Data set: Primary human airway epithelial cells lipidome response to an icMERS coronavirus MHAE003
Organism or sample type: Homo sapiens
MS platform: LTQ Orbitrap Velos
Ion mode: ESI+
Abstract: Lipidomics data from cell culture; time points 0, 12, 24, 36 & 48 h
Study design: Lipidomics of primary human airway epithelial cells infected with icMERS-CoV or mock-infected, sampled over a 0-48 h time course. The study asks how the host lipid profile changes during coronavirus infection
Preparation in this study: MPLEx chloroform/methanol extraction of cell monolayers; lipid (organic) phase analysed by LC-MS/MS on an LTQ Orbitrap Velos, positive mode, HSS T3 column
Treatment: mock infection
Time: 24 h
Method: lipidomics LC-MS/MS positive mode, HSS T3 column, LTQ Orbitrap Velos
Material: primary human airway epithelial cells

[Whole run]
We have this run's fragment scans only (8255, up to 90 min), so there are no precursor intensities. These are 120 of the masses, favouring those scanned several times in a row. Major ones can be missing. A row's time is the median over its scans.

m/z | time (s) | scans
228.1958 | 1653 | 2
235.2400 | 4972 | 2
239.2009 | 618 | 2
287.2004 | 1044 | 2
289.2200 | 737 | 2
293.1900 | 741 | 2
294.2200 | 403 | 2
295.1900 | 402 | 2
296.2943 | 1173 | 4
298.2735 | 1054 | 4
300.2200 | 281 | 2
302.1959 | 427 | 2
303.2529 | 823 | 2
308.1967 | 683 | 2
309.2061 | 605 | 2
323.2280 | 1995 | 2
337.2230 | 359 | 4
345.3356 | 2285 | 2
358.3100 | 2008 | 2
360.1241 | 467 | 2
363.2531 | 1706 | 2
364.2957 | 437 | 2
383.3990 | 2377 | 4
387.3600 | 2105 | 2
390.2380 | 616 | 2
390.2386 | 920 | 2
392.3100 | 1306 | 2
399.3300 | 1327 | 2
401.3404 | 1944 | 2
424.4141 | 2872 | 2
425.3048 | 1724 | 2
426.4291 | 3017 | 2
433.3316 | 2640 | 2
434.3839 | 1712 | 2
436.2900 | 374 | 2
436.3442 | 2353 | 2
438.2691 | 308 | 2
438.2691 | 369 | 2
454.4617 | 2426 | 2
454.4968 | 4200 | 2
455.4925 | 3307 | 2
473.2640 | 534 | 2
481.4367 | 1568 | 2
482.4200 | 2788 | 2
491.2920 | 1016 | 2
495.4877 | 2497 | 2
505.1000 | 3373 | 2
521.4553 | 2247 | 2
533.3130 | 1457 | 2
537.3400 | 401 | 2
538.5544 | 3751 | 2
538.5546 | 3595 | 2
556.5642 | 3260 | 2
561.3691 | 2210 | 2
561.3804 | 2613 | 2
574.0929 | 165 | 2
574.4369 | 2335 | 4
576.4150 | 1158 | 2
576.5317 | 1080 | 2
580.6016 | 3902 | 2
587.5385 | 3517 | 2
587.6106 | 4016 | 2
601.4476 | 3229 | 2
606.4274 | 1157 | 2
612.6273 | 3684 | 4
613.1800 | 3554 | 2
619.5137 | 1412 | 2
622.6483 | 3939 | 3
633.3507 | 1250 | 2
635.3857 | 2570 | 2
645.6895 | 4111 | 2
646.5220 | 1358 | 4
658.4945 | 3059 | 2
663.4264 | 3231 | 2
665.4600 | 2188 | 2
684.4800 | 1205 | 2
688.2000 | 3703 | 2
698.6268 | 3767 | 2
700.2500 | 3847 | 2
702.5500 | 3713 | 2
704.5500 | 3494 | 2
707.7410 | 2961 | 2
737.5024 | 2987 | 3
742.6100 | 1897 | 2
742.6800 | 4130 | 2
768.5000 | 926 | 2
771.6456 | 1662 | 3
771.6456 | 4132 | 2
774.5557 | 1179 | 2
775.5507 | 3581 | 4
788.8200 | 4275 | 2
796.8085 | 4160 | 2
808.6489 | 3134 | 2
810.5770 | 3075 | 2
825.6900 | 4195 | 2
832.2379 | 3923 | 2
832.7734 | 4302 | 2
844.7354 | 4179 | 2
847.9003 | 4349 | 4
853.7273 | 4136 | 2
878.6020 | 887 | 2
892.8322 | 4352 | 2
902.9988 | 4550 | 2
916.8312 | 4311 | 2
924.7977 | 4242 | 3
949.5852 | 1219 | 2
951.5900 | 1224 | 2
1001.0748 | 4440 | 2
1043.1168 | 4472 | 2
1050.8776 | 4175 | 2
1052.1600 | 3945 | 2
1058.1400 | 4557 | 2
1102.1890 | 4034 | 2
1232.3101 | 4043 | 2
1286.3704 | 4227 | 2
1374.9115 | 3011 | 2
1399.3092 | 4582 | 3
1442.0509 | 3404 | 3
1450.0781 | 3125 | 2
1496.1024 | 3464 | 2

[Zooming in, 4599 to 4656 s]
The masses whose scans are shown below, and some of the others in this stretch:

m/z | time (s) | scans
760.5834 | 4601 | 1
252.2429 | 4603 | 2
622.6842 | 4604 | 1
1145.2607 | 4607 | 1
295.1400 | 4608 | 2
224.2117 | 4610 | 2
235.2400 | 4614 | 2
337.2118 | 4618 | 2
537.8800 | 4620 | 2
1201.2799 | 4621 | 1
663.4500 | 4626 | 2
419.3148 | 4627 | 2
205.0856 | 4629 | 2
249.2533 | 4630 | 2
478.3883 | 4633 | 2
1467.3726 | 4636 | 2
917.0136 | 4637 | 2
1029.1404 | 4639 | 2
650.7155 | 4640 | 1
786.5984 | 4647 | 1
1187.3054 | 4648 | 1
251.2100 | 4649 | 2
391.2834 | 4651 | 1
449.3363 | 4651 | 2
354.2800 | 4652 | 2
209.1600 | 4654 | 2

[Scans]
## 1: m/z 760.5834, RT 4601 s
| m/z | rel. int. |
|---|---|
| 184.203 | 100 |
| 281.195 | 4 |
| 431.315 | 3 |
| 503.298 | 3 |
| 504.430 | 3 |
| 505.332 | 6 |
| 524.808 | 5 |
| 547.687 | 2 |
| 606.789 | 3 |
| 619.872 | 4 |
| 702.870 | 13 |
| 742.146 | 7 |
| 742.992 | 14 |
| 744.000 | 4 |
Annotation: Composition C42H83NO8P+; not identified further.

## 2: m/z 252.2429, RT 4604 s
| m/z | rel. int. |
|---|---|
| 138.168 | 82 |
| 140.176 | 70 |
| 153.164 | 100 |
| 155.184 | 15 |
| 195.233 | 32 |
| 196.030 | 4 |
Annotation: Composition C15H30N3+; not identified further. This scan alone may not settle the call. Some main peaks are unassigned, so the spectrum may be mixed.

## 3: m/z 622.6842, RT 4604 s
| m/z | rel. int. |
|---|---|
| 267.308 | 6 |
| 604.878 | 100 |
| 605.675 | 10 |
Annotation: Tentative composition C42H88NO+.

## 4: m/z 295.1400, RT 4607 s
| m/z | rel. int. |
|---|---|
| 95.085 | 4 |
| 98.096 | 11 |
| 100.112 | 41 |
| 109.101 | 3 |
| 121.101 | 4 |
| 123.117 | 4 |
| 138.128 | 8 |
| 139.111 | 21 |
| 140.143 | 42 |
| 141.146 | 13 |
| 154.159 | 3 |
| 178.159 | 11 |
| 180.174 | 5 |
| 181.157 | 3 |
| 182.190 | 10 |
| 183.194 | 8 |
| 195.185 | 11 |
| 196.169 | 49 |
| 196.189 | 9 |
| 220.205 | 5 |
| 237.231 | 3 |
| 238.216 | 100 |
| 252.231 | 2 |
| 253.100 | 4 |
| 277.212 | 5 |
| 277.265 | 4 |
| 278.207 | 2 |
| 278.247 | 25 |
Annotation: By mass alone: 140.143 C9H18N+, 138.128 C9H16N+, 100.112 C6H14N+, 98.096 C6H12N+. No formula scored well. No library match.

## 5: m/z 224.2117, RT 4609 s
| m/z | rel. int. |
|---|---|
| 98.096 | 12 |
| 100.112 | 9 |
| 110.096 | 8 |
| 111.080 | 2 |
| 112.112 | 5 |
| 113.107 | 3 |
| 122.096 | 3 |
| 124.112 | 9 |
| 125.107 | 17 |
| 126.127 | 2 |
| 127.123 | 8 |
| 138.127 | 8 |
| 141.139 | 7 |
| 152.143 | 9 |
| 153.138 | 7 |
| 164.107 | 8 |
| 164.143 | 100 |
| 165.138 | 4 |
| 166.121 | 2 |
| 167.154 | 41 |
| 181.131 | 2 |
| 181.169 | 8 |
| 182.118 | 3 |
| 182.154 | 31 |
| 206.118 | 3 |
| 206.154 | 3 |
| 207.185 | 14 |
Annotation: Mass differences fit NH3 to 207.185. Fragments: 167.154 C10H19N2+, 164.143 C11H18N+, 125.107 C7H13N2+. Ion C13H26N3+, likely [M+H]+ of C13H25N3; structure open. (p = 0.87).
Chance of each structure for C13H25N3 [M+H]+:
0.11 CC(C)C1N2CC3(C)CN1CC(C)(C2)C3N
0.89 other

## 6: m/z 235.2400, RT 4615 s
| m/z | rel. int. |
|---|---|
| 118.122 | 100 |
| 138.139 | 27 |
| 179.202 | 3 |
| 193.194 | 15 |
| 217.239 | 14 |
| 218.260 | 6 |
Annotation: Possibly a dimer of the ion at 118.122. Mass differences fit C3H6 to 193.194. No formula scored well. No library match.

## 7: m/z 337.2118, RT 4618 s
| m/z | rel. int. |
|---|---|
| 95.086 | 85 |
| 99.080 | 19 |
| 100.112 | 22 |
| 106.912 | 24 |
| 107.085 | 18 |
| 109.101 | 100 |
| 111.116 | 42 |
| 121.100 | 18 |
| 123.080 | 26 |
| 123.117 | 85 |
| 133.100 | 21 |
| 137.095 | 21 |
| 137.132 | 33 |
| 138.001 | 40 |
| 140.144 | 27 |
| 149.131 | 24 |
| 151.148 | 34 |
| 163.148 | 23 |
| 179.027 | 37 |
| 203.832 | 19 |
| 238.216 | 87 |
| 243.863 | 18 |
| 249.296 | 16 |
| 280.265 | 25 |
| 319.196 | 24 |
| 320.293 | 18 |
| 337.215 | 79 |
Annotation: By mass alone: 151.148 C11H19+, 123.117 C9H15+, 111.116 C8H15+, 109.101 C8H13+, 95.086 C7H11+. Tentative formulas, best first: C18H29N2O4+ 0.23. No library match.

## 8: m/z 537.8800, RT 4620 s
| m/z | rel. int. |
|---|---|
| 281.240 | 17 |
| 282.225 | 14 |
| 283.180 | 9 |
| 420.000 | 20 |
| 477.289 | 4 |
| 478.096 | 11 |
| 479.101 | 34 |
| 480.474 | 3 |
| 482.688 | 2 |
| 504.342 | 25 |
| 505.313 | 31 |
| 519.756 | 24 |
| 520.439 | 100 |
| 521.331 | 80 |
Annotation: Reads as inorganic or metal-containing ion. This scan alone may not settle the call. (p = 0.78)

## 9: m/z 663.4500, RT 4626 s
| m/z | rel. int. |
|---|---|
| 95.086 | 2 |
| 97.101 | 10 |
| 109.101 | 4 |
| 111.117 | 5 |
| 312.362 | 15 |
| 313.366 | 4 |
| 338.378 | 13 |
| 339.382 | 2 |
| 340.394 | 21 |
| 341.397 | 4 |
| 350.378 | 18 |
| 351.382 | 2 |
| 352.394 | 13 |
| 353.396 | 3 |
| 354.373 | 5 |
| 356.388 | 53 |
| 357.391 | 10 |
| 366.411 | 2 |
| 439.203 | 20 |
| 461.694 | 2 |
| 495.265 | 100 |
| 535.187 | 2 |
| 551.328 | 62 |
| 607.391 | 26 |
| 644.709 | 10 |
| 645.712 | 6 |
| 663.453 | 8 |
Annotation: Mass differences fit C4H8 to 607.391. [M+H]+ of C42H63O4P, probably Tris(2,4-di-tert-butylphenyl)phosphate, CC(C)(C)c1ccc(OP(=O)(Oc2ccc(C(C)(C)C)cc2C(C)(C)C)Oc2ccc(C(C)(C)C)cc2C(C)(C)C)c(C(C)(C)C)c1. This scan alone may not settle the call. (p = 0.71).
Chance of each structure for C42H63O4P [M+H]+:
0.71 Tris(2,4-di-tert-butylphenyl)phosphate, CC(C)(C)c1ccc(OP(=O)(Oc2ccc(C(C)(C)C)cc2C(C)(C)C)Oc2ccc(C(C)(C)C)cc2C(C)(C)C)c(C(C)(C)C)c1
0.04 tris(3,5-ditert-butylphenyl) phosphate, CC(C)(C)c1cc(OP(=O)(Oc2cc(C(C)(C)C)cc(C(C)(C)C)c2)Oc2cc(C(C)(C)C)cc(C(C)(C)C)c2)cc(C(C)(C)C)c1
0.25 other

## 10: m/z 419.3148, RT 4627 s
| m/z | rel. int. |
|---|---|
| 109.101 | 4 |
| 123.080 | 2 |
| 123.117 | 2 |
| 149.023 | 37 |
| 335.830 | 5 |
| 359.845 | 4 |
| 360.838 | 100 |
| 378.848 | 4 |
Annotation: Ion C26H43O4+, likely [M+H]+ of C26H42O4; structure open. Some main peaks are unassigned, so the spectrum may be mixed.

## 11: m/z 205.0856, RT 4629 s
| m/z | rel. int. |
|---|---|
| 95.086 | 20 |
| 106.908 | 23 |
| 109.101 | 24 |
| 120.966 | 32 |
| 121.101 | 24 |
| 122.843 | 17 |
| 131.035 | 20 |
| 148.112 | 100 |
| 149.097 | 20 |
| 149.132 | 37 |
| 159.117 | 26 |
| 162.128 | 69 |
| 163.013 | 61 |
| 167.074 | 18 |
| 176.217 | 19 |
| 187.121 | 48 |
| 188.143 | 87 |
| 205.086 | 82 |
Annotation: Tentative composition C12H13O3+. This scan alone may not settle the call.

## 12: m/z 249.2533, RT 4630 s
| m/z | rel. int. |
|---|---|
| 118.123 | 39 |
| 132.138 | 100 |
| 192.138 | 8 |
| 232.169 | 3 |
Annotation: By mass alone: 132.138 C7H18NO+, 118.123 C6H16NO+. No formula scored well. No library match.

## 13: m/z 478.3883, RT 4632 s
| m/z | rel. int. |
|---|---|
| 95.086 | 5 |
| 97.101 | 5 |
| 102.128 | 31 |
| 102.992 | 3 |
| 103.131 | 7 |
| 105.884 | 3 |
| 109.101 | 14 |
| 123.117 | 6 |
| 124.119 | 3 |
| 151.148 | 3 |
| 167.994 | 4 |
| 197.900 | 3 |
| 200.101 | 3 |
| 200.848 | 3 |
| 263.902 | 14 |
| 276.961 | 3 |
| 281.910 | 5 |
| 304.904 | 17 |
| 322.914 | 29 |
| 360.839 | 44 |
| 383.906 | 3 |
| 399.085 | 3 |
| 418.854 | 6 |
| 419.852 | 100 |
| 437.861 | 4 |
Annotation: By mass alone: 123.117 C9H15+, 109.101 C8H13+, 102.128 C6H16N+, 97.101 C7H13+, 95.086 C7H11+. No formula scored well. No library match.

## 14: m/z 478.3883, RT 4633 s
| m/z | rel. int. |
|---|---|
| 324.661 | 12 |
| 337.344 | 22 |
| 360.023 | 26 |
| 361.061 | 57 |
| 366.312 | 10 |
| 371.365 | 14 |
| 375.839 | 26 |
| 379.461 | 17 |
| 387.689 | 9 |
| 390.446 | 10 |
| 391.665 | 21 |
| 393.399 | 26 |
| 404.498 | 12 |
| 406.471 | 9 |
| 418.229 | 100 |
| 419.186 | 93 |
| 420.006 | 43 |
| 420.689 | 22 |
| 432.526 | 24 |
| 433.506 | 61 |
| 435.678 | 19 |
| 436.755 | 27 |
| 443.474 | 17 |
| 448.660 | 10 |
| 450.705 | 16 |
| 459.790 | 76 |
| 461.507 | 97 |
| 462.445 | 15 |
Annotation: Tentative composition C29H52NO4+.

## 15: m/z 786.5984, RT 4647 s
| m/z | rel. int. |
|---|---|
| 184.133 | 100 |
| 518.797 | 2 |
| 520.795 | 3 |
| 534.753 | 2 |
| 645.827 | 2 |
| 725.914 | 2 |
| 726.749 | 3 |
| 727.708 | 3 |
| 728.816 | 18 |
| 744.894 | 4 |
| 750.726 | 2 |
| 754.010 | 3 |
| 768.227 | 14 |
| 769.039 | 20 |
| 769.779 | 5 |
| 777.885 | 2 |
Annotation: Tentative composition C44H85NO8P+. (p = 0.61)

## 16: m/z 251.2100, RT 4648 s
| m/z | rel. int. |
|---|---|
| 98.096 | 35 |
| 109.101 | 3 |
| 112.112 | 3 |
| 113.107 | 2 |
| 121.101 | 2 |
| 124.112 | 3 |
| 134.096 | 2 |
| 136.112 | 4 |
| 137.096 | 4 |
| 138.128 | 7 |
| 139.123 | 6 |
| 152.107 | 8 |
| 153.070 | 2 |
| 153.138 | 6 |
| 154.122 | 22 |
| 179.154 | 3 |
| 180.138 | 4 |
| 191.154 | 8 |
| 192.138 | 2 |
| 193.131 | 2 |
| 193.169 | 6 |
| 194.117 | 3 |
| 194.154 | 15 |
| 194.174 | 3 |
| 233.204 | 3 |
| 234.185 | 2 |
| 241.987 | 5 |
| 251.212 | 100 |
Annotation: By mass alone: 153.138 C9H17N2+, 139.123 C8H15N2+, 138.128 C9H16N+, 136.112 C9H14N+, 98.096 C6H12N+. Tentative formulas, best first: C15H27N2O+ 0.67. The first would be C15H26N2O as [M+H]+. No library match.

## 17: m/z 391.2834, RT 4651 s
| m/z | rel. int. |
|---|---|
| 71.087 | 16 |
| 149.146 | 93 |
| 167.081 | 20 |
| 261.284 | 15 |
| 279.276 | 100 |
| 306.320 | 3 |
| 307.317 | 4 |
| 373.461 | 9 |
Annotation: Tentative composition C24H39O4+. Some main peaks are unassigned, so the spectrum may be mixed.

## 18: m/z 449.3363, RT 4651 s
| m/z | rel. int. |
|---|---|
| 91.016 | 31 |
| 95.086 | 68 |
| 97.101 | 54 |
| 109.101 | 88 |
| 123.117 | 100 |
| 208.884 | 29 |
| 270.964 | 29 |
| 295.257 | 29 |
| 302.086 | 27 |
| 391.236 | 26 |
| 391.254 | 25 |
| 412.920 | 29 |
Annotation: Tentative composition C26H45N2O4+. (p = 0.70)

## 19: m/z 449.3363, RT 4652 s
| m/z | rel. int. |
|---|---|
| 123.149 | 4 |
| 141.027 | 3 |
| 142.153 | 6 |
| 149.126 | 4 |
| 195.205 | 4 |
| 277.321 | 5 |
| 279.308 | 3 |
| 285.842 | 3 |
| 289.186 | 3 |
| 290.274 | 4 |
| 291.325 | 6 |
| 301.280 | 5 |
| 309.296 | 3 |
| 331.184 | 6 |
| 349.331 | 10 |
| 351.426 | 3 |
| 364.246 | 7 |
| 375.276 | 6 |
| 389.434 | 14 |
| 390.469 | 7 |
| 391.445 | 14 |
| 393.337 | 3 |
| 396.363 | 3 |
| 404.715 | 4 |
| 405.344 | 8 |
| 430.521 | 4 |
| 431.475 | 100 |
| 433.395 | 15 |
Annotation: Tentative composition C26H45N2O4+. This scan alone may not settle the call. Some main peaks are unassigned, so the spectrum may be mixed.

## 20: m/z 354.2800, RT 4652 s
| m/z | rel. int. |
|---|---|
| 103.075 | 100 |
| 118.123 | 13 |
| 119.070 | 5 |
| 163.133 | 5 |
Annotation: By mass alone: 163.133 C8H19O3+, 119.070 C5H11O3+, 118.123 C6H16NO+. No formula scored well. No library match.

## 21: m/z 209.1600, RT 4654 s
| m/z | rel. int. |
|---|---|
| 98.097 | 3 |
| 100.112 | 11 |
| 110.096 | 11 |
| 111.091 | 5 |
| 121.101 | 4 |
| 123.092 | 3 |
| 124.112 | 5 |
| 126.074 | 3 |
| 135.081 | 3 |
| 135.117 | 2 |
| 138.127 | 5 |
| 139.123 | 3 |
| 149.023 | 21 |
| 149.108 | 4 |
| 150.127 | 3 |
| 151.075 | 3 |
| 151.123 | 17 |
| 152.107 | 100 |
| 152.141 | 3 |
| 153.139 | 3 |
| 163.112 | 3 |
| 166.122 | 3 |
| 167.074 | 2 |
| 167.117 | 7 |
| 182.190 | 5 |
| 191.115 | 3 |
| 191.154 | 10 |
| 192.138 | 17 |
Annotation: No formula scored well. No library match.

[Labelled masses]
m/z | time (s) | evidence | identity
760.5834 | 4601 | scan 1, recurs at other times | probably C42H83NO8P+ (perhaps background, or a peak's tail)
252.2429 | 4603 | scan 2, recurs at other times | probably C15H30N3+ (the spectrum may be mixed) (perhaps background, or a peak's tail)
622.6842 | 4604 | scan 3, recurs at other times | tentatively C42H88NO+ (perhaps background, or a peak's tail)
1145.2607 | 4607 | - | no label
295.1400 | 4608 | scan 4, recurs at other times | no label (perhaps background, or a peak's tail)
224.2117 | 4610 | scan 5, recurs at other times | probably C13H25N3 [M+H]+ (perhaps background, or a peak's tail)
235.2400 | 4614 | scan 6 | no label
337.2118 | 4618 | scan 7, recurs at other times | no label (perhaps background, or a peak's tail)
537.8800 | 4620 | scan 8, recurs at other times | probably an inorganic or metal-containing ion (perhaps background, or a peak's tail)
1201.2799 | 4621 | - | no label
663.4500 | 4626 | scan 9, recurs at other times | likely Tris(2,4-di-tert-butylphenyl)phosphate, C42H63O4P [M+H]+, usually a lab contaminant (perhaps background, or a peak's tail)
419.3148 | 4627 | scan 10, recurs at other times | probably C26H42O4 [M+H]+ (the spectrum may be mixed) (perhaps background, or a peak's tail)
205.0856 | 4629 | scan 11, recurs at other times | tentatively C12H13O3+ (perhaps background, or a peak's tail)
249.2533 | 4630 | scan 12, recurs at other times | no label (perhaps background, or a peak's tail)
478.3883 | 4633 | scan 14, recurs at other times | tentatively C29H52NO4+ (perhaps background, or a peak's tail)
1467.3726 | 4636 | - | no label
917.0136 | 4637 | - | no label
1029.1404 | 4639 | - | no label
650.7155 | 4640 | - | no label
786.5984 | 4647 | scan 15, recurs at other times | tentatively C44H85NO8P+ (perhaps background, or a peak's tail)
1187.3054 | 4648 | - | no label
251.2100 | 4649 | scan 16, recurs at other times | no label (perhaps background, or a peak's tail)
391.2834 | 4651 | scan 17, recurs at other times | tentatively C24H39O4+ (the spectrum may be mixed) (perhaps background, or a peak's tail)
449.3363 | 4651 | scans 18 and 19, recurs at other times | tentatively C26H45N2O4+ (perhaps background, or a peak's tail)
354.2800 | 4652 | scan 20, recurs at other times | no label (perhaps background, or a peak's tail)
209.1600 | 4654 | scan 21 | no label